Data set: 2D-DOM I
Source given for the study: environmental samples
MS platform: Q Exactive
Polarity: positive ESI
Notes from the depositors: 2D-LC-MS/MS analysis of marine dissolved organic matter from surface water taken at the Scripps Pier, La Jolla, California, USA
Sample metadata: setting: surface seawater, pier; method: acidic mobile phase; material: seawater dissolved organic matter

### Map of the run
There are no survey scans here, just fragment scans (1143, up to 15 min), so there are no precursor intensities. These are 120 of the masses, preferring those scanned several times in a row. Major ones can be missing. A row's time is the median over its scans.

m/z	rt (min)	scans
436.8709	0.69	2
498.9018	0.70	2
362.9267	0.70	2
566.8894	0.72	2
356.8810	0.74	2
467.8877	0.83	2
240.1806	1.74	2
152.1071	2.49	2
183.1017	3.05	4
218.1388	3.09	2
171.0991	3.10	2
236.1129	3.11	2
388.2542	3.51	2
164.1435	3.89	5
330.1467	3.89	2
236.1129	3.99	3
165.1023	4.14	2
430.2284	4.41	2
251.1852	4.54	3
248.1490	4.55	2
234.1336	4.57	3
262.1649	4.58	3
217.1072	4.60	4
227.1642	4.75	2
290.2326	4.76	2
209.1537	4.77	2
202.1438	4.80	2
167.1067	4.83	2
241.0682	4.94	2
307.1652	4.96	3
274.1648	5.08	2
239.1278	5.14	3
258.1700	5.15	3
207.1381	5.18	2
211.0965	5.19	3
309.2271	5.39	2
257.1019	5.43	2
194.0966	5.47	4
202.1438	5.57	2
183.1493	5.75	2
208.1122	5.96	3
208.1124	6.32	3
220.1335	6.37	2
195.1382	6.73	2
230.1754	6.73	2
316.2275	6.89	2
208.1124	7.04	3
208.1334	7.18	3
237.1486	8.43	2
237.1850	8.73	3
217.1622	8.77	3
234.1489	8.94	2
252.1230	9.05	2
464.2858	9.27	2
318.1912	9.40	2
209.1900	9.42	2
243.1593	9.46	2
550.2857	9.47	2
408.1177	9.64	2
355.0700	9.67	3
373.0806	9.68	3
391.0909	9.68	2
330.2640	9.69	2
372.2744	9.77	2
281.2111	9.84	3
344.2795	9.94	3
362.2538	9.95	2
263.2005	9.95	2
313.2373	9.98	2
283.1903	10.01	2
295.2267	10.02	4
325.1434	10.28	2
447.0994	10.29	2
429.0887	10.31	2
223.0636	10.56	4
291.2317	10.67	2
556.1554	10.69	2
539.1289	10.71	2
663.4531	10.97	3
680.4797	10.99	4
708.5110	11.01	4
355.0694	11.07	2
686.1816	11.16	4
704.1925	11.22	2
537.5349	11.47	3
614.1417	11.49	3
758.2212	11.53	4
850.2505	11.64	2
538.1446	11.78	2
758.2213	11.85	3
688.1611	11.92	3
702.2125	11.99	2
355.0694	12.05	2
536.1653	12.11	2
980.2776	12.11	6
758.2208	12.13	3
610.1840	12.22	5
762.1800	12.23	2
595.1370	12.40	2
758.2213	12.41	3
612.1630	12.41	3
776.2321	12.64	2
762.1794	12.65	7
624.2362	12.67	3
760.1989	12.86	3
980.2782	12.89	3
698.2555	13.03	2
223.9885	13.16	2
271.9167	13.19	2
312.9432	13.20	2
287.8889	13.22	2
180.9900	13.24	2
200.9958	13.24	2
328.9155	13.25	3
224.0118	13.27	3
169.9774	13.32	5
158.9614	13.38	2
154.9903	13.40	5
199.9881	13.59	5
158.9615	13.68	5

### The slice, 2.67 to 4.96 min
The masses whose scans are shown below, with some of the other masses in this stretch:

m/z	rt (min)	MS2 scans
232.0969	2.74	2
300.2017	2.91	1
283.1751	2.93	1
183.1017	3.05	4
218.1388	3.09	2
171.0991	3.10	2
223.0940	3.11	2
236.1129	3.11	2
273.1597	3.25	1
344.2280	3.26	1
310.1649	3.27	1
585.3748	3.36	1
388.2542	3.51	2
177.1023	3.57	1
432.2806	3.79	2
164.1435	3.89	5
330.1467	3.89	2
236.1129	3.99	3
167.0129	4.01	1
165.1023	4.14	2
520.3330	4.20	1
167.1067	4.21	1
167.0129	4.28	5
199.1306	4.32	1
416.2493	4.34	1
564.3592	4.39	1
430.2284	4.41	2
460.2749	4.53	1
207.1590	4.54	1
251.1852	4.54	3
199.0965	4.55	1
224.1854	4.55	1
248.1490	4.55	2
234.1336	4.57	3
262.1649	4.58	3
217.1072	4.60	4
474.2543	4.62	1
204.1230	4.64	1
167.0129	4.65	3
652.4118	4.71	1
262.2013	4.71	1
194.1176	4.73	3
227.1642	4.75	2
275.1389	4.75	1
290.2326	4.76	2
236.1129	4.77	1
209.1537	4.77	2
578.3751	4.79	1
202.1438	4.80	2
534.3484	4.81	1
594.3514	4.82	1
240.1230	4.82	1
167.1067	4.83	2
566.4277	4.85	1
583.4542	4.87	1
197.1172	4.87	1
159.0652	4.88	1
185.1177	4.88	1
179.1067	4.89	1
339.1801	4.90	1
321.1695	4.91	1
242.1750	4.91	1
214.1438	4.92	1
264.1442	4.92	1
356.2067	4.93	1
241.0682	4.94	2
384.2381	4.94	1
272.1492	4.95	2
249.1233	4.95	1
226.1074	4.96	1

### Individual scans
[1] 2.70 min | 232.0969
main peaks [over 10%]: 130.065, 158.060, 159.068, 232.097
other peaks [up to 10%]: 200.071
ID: C13H14NO3+; most likely C13H13NO3 as [M+H]+. No structure assigned. Confidence 0.84.
Assigned peaks: 232.097 = C13H14NO3+ precursor | 200.071 = C12H10NO2+ (loss of CH4O) | 159.068 = C10H9NO+• | 158.060 = C10H8NO+ (loss of C3H6O2) | 130.065 = C9H8N+ (loss of C4H6O3)

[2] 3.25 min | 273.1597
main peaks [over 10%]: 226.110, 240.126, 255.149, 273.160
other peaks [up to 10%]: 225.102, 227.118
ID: C16H21N2O2+; most likely C16H20N2O2 as [M+H]+. No structure assigned. Confidence 0.96.
Assigned peaks: 273.160 = C16H21N2O2+ precursor | 255.149 = C16H19N2O+ (loss of H2O) | 240.126 = C15H16N2O+• | 227.118 = C14H15N2O+ (loss of C2H6O) | 226.110 = C14H14N2O+• | 225.102 = C14H13N2O+

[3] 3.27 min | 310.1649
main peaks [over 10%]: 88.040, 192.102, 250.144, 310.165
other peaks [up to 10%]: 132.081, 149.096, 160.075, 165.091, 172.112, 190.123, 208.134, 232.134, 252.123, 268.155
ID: Ion formula C16H24NO5+; adduct and structure open. Confidence 1.00.
Assigned peaks: 310.165 = C16H24NO5+ precursor | 268.155 = C14H22NO4+ (loss of C2H2O) | 252.123 = C13H18NO4+ (loss of C3H6O) | 250.144 = C14H20NO3+ (loss of C2H4O2) | 232.134 = C14H18NO2+ (loss of C2H6O3) | 208.134 = C12H18NO2+ (loss of C4H6O3) | 192.102 = C11H14NO2+ (loss of C5H10O3) | 190.123 = C12H16NO+ (loss of C4H8O4) | 172.112 = C12H14N+ (loss of C4H10O5) | 165.091 = C10H13O2+ (loss of C6H11NO3) | 160.075 = C10H10NO+ (loss of C6H14O4) | 149.096 = C10H13O+ (loss of C6H11NO4) | 132.081 = C9H10N+ (loss of C7H14O5) | 88.040 = C3H6NO2+

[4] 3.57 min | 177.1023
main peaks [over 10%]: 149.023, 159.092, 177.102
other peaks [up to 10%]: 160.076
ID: Ion formula C10H13N2O+; adduct and structure open. Confidence 0.99.
Structure candidates for C10H12N2O [M+H]+, most likely first: 0.18 3-(1H-benzimidazol-2-yl)propan-1-ol, OCCCc1nc2ccccc2[nH]1 | 0.82 none of these
Assigned peaks: 177.102 = C10H13N2O+ precursor | 160.076 = C10H10NO+ (loss of NH3) | 159.092 = C10H11N2+ (loss of H2O)

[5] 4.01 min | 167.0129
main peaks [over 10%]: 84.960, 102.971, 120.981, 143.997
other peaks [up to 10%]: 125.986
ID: Reads as inorganic or metal-containing ion. Confidence 0.80.

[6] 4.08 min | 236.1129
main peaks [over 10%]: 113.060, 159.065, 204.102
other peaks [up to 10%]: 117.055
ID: Tentatively triacetin, CC(=O)OCC(COC(C)=O)OC(C)=O (C9H14O6, [M+NH4]+). Confidence 0.59.
Structure candidates for C9H14O6 [M+NH4]+, most likely first: 0.59 triacetin, CC(=O)OCC(COC(C)=O)OC(C)=O | 0.41 none of these
Assigned peaks: 159.065 = C7H11O4+ (loss of C2H7NO2) | 117.055 = C5H9O3+ (loss of C4H9NO3) | 113.060 = C6H9O2+ (loss of C3H9NO4)

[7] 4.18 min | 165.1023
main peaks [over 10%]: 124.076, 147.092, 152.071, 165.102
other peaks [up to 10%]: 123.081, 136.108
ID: Ion formula C9H13N2O+; adduct and structure open. Confidence 1.00.
Assigned peaks: 165.102 = C9H13N2O+ precursor | 147.092 = C9H11N2+ (loss of H2O) | 124.076 = C7H10NO+ (loss of C2H3N) | 123.081 = C8H11O+ (loss of CH2N2)

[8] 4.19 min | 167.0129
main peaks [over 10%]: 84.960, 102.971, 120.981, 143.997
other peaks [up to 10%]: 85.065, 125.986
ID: Reads as inorganic or metal-containing ion. Confidence 0.80.

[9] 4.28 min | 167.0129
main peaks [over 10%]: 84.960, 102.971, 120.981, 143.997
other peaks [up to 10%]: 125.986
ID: Reads as inorganic or metal-containing ion. Confidence 0.80.

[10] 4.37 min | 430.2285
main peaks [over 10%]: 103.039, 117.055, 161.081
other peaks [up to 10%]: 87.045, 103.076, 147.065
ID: [M+NH4]+ of C17H32O11, probably COC(=O)COCCOCCOCCOCCOCCOCCOCC(=O)O. Confidence 0.74.
Structure candidates for C17H32O11 [M+NH4]+, most likely first: 0.74 COC(=O)COCCOCCOCCOCCOCCOCCOCC(=O)O | 0.26 none of these
Assigned peaks: 161.081 = C7H13O4+ (*CCOCCOCC(=O)OC) | 147.065 = C6H11O4+ | 117.055 = C5H9O3+ (*CCOCC(=O)OC) | 103.076 = C5H11O2+ | 103.039 = C4H7O3+ | 87.045 = C4H7O2+

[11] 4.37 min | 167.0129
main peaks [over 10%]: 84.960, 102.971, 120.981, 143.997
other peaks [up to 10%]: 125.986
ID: Reads as inorganic or metal-containing ion. Confidence 0.80.

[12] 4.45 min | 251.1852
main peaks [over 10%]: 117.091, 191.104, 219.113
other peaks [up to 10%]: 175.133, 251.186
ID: C12H27O5+; most likely C12H26O5 as [M+H]+. No structure assigned. Some main peaks are unassigned, so the spectrum may be mixed.

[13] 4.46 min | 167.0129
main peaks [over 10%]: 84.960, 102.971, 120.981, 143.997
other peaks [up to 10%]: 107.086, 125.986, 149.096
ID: Reads as inorganic or metal-containing ion. Confidence 0.80.

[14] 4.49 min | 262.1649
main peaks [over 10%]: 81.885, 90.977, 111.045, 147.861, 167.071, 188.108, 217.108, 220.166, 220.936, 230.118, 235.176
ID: Tentative composition C12H24NO5+. This scan alone may not settle the call.

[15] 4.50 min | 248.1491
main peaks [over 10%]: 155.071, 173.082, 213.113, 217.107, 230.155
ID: Tentative composition C11H22NO5+. This scan alone may not settle the call. Confidence 0.80.
Structure candidates for C11H18O5 [M+NH4]+, most likely first: 0.07 Necpyrone B, COC1=CC(=O)OC(C(O)CCC(C)O)C1 | 0.07 Necpyrone D, CCC(O)CC(O)C1CC(OC)=CC(=O)O1 | 0.03 COC1OC(=O)C(C)C2C(O)CC(CO)C12 | 0.83 none of these
Assigned peaks: 217.107 = C10H17O5+ (loss of CH5N) | 213.113 = C11H17O4+ (loss of H2O + NH3) | 173.082 = C8H13O4+ (loss of C3H9NO) | 155.071 = C8H11O3+

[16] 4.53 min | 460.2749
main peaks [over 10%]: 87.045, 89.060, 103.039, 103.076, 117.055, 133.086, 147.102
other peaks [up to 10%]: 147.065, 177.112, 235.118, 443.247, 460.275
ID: C19H42NO11+; most likely C19H38O11 as [M+NH4]+. No structure assigned. Confidence 0.94.
Structure candidates for C19H38O11 [M+NH4]+, most likely first: 0.11 O=C(O)CCOCCOCCOCCOCCOCCOCCOCCOCCO | 0.09 COC(=O)COCCOCCOCCOCCOCCOCCOCCOCCO | 0.80 none of these
Assigned peaks: 460.275 = C19H42NO11+ precursor | 235.118 = C10H19O6+ | 177.112 = C8H17O4+ | 147.102 = C7H15O3+ | 147.065 = C6H11O4+ | 133.086 = C6H13O3+ | 117.055 = C5H9O3+ | 103.076 = C5H11O2+ | 103.039 = C4H7O3+ | 89.060 = C4H9O2+ | 87.045 = C4H7O2+

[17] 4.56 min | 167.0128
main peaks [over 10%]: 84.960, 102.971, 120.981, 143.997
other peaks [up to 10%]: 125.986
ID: Reads as inorganic or metal-containing ion. Confidence 0.80.

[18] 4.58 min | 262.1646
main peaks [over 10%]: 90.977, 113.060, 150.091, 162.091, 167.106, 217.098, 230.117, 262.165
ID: Tentative composition C12H24NO5+. This scan alone may not settle the call.

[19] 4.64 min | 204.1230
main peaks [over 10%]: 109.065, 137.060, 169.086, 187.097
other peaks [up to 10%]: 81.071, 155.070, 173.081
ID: Ion formula C9H18NO4+; adduct and structure open. Confidence 1.00.
Assigned peaks: 187.097 = C9H15O4+ (loss of NH3) | 173.081 = C8H13O4+ (loss of CH5N) | 169.086 = C9H13O3+ (loss of H2O + NH3) | 155.070 = C8H11O3+ | 137.060 = C8H9O2+ | 109.065 = C7H9O+ | 81.071 = C6H9+ (loss of C3H9NO4)

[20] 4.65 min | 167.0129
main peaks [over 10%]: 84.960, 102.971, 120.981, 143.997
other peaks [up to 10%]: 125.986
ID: Reads as inorganic or metal-containing ion. Confidence 0.80.

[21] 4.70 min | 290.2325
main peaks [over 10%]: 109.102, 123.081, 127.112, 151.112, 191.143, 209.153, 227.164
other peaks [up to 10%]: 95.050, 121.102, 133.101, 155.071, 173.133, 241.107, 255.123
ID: Tentative composition C15H32NO4+. Confidence 0.85.
Assigned peaks: 227.164 = C13H23O3+ | 209.153 = C13H21O2+ | 191.143 = C13H19O+ | 173.133 = C13H17+ | 155.071 = C8H11O3+ | 151.112 = C10H15O+ | 133.101 = C10H13+ | 127.112 = C8H15O+ (loss of C7H17NO3) | 123.081 = C8H11O+ | 121.102 = C9H13+ | 109.102 = C8H13+ | 95.050 = C6H7O+

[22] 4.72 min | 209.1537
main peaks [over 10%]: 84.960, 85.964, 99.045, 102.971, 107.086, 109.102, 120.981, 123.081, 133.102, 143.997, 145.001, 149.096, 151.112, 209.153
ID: Ion formula C13H21O2+; adduct and structure open. This scan alone may not settle the call.

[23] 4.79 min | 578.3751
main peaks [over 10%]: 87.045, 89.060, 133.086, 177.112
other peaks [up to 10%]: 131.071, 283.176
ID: C25H56NO13+; most likely C25H52O13 as [M+NH4]+. No structure assigned. Confidence 0.99. Likely class: Organooxygen compounds.
Assigned peaks: 283.176 = C12H27O7+ | 177.112 = C8H17O4+ | 133.086 = C6H13O3+ | 131.071 = C6H11O3+ | 89.060 = C4H9O2+ | 87.045 = C4H7O2+

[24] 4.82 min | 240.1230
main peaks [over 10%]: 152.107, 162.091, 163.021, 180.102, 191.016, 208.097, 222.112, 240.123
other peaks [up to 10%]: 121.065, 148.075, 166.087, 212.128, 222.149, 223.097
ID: Ion formula C12H18NO4+; adduct and structure open. Confidence 1.00.
Assigned peaks: 240.123 = C12H18NO4+ precursor | 223.097 = C12H15O4+ (loss of NH3) | 222.112 = C12H16NO3+ (loss of H2O) | 212.128 = C11H18NO3+ (loss of CO) | 208.097 = C11H14NO3+ (loss of CH4O) | 180.102 = C10H14NO2+ (loss of C2H4O2) | 166.087 = C9H12NO2+ (loss of C3H6O2) | 162.091 = C10H12NO+ (loss of C2H6O3) | 152.107 = C9H14NO+ (loss of C3H4O3) | 148.075 = C9H10NO+ (loss of C3H8O3) | 121.065 = C8H9O+ (loss of C4H9NO3)

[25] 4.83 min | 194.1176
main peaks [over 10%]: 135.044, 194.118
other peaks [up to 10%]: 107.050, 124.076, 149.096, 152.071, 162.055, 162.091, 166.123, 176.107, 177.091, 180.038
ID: Ion formula C11H16NO2+; adduct and structure open. This scan alone may not settle the call. Confidence 0.98.
Assigned peaks: 194.118 = C11H16NO2+ precursor | 177.091 = C11H13O2+ (loss of NH3) | 176.107 = C11H14NO+ (loss of H2O) | 166.123 = C10H16NO+ (loss of CO) | 162.091 = C10H12NO+ (loss of CH4O) | 152.071 = C8H10NO2+ (loss of C3H6) | 149.096 = C10H13O+ (loss of CH3NO) | 135.044 = C8H7O2+ (loss of C3H9N) | 124.076 = C7H10NO+ (loss of C4H6O) | 107.050 = C7H7O+ (loss of C4H9NO)

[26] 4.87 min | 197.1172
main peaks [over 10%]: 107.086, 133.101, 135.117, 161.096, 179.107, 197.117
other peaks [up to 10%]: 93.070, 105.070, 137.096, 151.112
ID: [M+H]+ of Loliolide (C11H16O3); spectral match. CC1(C)CC(O)CC2(C)OC(=O)C=C12.
Assigned peaks: 197.117 = C11H17O3+ precursor | 179.107 = C11H15O2+ (loss of H2O) | 161.096 = C11H13O+ (loss of 2 H2O) | 151.112 = C10H15O+ (loss of CH2O2) | 137.096 = C9H13O+ (loss of C2H4O2) | 135.117 = C10H15+ (loss of CH2O3) | 133.101 = C10H13+ (loss of CH2O2 + H2O) | 107.086 = C8H11+ (loss of C3H6O3) | 105.070 = C8H9+ (loss of C3H8O3) | 93.070 = C7H9+ (loss of C4H8O3)

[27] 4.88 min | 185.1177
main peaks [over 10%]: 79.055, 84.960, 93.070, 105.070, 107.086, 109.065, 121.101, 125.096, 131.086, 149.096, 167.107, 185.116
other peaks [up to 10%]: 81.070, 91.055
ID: Ion formula C10H17O3+; adduct and structure open. Confidence 1.00.
Assigned peaks: 185.116 = C10H17O3+ precursor | 167.107 = C10H15O2+ (loss of H2O) | 149.096 = C10H13O+ (loss of 2 H2O) | 131.086 = C10H11+ (loss of 3 H2O) | 125.096 = C8H13O+ (loss of C2H4O2) | 121.101 = C9H13+ (loss of CH2O2 + H2O) | 109.065 = C7H9O+ (loss of C3H8O2) | 107.086 = C8H11+ (loss of C2H6O3) | 105.070 = C8H9+ | 93.070 = C7H9+ (loss of C3H8O3) | 91.055 = C7H7+ | 81.070 = C6H9+ (loss of C4H8O3) | 79.055 = C6H7+ (loss of C4H10O3)

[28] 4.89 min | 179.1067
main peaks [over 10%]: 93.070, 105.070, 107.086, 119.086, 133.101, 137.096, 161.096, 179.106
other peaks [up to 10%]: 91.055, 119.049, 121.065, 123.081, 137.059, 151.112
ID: Elutes with scan 26, and the two masses fit one molecule, C11H16O3, as [M+H]+ there and [M+H-H2O]+ here. The ion is then C11H15O2+.
Assigned peaks: 179.106 = C11H15O2+ precursor | 161.096 = C11H13O+ (loss of H2O) | 151.112 = C10H15O+ (loss of CO) | 137.096 = C9H13O+ (loss of C2H2O) | 137.059 = C8H9O2+ (loss of C3H6) | 133.101 = C10H13+ (loss of CH2O2) | 123.081 = C8H11O+ (loss of C3H4O) | 121.065 = C8H9O+ (loss of C3H6O) | 119.086 = C9H11+ (loss of C2H4O2) | 119.049 = C8H7O+ (loss of C3H8O) | 107.086 = C8H11+ (loss of C3H4O2) | 105.070 = C8H9+ (loss of C3H6O2) | 93.070 = C7H9+ (loss of C4H6O2) | 91.055 = C7H7+ (loss of C4H8O2)

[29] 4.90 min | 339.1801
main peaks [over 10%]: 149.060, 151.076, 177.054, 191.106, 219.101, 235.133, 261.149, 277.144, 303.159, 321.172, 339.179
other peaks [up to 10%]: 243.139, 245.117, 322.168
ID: C18H27O6+; most likely C18H26O6 as [M+H]+. No structure assigned. Confidence 0.73.
Assigned peaks: 339.179 = C18H27O6+ precursor | 321.172 = C18H25O5+ (loss of H2O) | 303.159 = C18H23O4+ (loss of 2 H2O) | 277.144 = C16H21O4+ (loss of C2H6O2) | 261.149 = C16H21O3+ (loss of C2H6O3) | 243.139 = C16H19O2+ | 235.133 = C14H19O3+ (loss of C4H8O3) | 219.101 = C13H15O3+ (loss of C5H12O3) | 191.106 = C12H15O2+ (loss of C6H12O4) | 177.054 = C10H9O3+ (loss of C8H18O3) | 151.076 = C9H11O2+ (loss of C9H16O4) | 149.060 = C9H9O2+ (loss of C9H18O4)

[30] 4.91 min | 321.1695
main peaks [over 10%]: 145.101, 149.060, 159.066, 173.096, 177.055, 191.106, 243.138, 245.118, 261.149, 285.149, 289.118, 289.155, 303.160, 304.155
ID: Comes out with scan 29, and together they fit one molecule, C18H26O6, as [M+H]+ there and [M+H-H2O]+ here. From this scan alone: Precursor loses H2O to 303.160, 2 H2O to 285.149, C2H4O2 to 261.149. By mass alone: 159.066 C7H11O4+, 145.101 C11H13+. No formula scored well. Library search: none.

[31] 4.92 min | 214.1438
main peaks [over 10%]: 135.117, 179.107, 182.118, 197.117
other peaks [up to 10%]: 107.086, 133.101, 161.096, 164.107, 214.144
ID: Comes out with scan 26, and together they fit one molecule, C11H16O3, as [M+H]+ there and [M+NH4]+ here. [M+NH4]+ of C11H16O3, probably Loliolide, CC1(C)CC(O)CC2(C)OC(=O)C=C12. Confidence 0.75.
Structure candidates for C11H16O3 [M+NH4]+, most likely first: 0.75 Loliolide, CC1(C)CC(O)CC2(C)OC(=O)C=C12 | 0.07 8-hydroxy-5,5-dimethyl-4-oxatricyclo[5.2.1.02,6]decan-3-one, CC1(C)OC(=O)C2C3CC(O)C(C3)C21 | 0.18 none of these
Assigned peaks: 214.144 = C11H20NO3+ precursor | 197.117 = C11H17O3+ (loss of NH3) | 182.118 = C10H16NO2+ (loss of CH4O) | 179.107 = C11H15O2+ (loss of H2O + NH3) | 164.107 = C10H14NO+ | 161.096 = C11H13O+ (loss of 2 H2O + NH3) | 135.117 = C10H15+ (loss of CH5NO3) | 133.101 = C10H13+ | 107.086 = C8H11+ (loss of C3H9NO3)

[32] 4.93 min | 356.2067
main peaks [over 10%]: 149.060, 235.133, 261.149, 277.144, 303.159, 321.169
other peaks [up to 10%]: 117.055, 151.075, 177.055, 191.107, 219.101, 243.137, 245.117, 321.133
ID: Elutes with scan 29, and the two masses fit one molecule, C18H26O6, as [M+H]+ there and [M+NH4]+ here. So this ion is probably C18H30NO6+.
Assigned peaks: 303.159 = C18H23O4+ (loss of 2 H2O + NH3) | 277.144 = C16H21O4+ | 261.149 = C16H21O3+ | 235.133 = C14H19O3+ (loss of C4H11NO3) | 191.107 = C12H15O2+ (loss of C6H15NO4) | 177.055 = C10H9O3+ | 151.075 = C9H11O2+ | 149.060 = C9H9O2+ | 117.055 = C5H9O3+

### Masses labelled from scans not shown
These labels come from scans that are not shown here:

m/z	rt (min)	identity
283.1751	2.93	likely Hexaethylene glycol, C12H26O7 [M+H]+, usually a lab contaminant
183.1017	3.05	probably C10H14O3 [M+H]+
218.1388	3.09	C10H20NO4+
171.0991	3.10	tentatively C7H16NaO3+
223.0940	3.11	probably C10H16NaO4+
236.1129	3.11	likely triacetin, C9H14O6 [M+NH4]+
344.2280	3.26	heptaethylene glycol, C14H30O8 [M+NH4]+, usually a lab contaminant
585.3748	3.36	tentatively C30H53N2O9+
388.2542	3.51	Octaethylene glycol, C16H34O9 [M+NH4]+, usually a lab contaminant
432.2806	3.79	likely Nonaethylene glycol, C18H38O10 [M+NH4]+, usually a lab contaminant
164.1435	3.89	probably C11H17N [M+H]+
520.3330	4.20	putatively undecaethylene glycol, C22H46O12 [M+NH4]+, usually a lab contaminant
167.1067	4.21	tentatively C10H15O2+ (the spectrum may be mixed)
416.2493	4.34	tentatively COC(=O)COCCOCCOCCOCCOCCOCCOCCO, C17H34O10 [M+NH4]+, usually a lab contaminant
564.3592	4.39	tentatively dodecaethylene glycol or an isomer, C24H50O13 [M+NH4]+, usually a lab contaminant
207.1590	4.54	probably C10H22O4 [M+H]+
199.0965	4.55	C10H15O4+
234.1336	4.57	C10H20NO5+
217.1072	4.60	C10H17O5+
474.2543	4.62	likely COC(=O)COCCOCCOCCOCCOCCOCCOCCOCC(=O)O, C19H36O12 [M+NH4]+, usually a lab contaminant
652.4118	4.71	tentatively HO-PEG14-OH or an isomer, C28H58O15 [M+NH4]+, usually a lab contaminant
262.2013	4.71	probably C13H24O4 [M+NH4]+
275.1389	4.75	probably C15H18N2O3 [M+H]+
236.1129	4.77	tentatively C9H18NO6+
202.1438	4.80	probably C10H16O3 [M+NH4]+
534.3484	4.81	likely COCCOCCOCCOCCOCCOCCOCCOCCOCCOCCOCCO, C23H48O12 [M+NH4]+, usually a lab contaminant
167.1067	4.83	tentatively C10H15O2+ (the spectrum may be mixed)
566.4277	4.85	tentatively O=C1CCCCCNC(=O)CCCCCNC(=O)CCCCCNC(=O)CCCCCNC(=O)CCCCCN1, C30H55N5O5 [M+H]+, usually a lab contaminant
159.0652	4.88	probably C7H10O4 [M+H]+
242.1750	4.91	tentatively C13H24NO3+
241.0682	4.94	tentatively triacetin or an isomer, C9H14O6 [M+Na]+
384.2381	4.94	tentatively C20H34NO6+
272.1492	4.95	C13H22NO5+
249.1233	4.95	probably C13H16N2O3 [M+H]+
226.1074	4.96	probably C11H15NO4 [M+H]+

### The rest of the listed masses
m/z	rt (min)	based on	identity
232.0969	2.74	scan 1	probably C13H13NO3 [M+H]+
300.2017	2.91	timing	probably [M+NH4]+ of the molecule that gives 283.1751 (likely Hexaethylene glycol), usually a lab contaminant
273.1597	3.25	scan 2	probably C16H20N2O2 [M+H]+
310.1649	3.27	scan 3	C16H24NO5+
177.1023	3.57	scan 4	C10H13N2O+
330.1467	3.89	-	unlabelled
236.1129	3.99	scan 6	tentatively triacetin, C9H14O6 [M+NH4]+
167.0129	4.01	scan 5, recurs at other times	probably an inorganic or metal-containing ion (perhaps background, or a peak's tail)
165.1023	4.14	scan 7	C9H13N2O+
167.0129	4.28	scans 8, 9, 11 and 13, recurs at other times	probably an inorganic or metal-containing ion (perhaps background, or a peak's tail)
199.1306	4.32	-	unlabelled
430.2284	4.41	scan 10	likely COC(=O)COCCOCCOCCOCCOCCOCCOCC(=O)O, C17H32O11 [M+NH4]+, usually a lab contaminant
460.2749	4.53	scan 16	probably C19H38O11 [M+NH4]+, in a PEG-type series, so probably a contaminant
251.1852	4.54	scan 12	probably C12H26O5 [M+H]+ (the spectrum may be mixed)
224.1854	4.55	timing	probably [M+NH4]+ of the molecule that gives 207.1590 (C10H22O4)
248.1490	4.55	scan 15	tentatively C11H22NO5+
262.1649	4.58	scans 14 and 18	tentatively C12H24NO5+
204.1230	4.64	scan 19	C9H18NO4+
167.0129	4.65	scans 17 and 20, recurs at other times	probably an inorganic or metal-containing ion (perhaps background, or a peak's tail)
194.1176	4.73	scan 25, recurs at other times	probably C11H16NO2+ (perhaps background, or a peak's tail)
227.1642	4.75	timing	probably [M+H-H2O]+ of the molecule that gives 262.2013 (C13H24O4)
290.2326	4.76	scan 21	tentatively C15H32NO4+
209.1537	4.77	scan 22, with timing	probably [M+H-2H2O]+ of the molecule that gives 262.2013 (C13H24O4)
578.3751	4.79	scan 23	probably C25H52O13 [M+NH4]+
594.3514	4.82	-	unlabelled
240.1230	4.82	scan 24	C12H18NO4+
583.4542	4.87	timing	probably [M+NH4]+ of the molecule that gives 566.4277 (C30H55N5O5), usually a lab contaminant
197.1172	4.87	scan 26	putatively Loliolide, C11H16O3 [M+H]+
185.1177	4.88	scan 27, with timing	probably [M+H]+ of the molecule that gives 202.1438 (C10H16O3)
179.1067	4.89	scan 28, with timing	probably [M+H-H2O]+ of the molecule that gives 197.1172 (putatively Loliolide)
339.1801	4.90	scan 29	probably C18H26O6 [M+H]+
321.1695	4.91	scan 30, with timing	probably [M+H-H2O]+ of the molecule that gives 339.1801 (C18H26O6)
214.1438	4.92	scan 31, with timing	probably [M+NH4]+ of the molecule that gives 197.1172 (putatively Loliolide)
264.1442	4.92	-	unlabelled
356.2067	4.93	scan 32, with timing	probably [M+NH4]+ of the molecule that gives 339.1801 (C18H26O6)

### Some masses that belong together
- At 2.93 min, 2 masses probably come from one molecule, likely Hexaethylene glycol (C12H26O7), usually a lab contaminant: 283.1751 [M+H]+ and 300.2017 [M+NH4]+.
- At 4.54 min, 2 masses probably come from one molecule, C10H22O4: 207.1590 [M+H]+ and 224.1854 [M+NH4]+.
- At 4.71 min, 3 masses probably come from one molecule, C13H24O4: 262.2013 [M+NH4]+, 227.1642 [M+H-H2O]+ and 209.1537 [M+H-2H2O]+.
- At 4.80 min, 2 masses probably come from one molecule, C10H16O3: 202.1438 [M+NH4]+ and 185.1177 [M+H]+.
- At 4.85 min, 2 masses probably come from one molecule, tentatively O=C1CCCCCNC(=O)CCCCCNC(=O)CCCCCNC(=O)CCCCCNC(=O)CCCCCN1 (C30H55N5O5), usually a lab contaminant: 566.4277 [M+H]+ and 583.4542 [M+NH4]+.
- At 4.87 min, 3 masses probably come from one molecule, putatively Loliolide (C11H16O3): 197.1172 [M+H]+, 214.1438 [M+NH4]+ and 179.1067 [M+H-H2O]+.
- At 4.90 min, 3 masses probably come from one molecule, C18H26O6: 339.1801 [M+H]+, 356.2067 [M+NH4]+ and 321.1695 [M+H-H2O]+.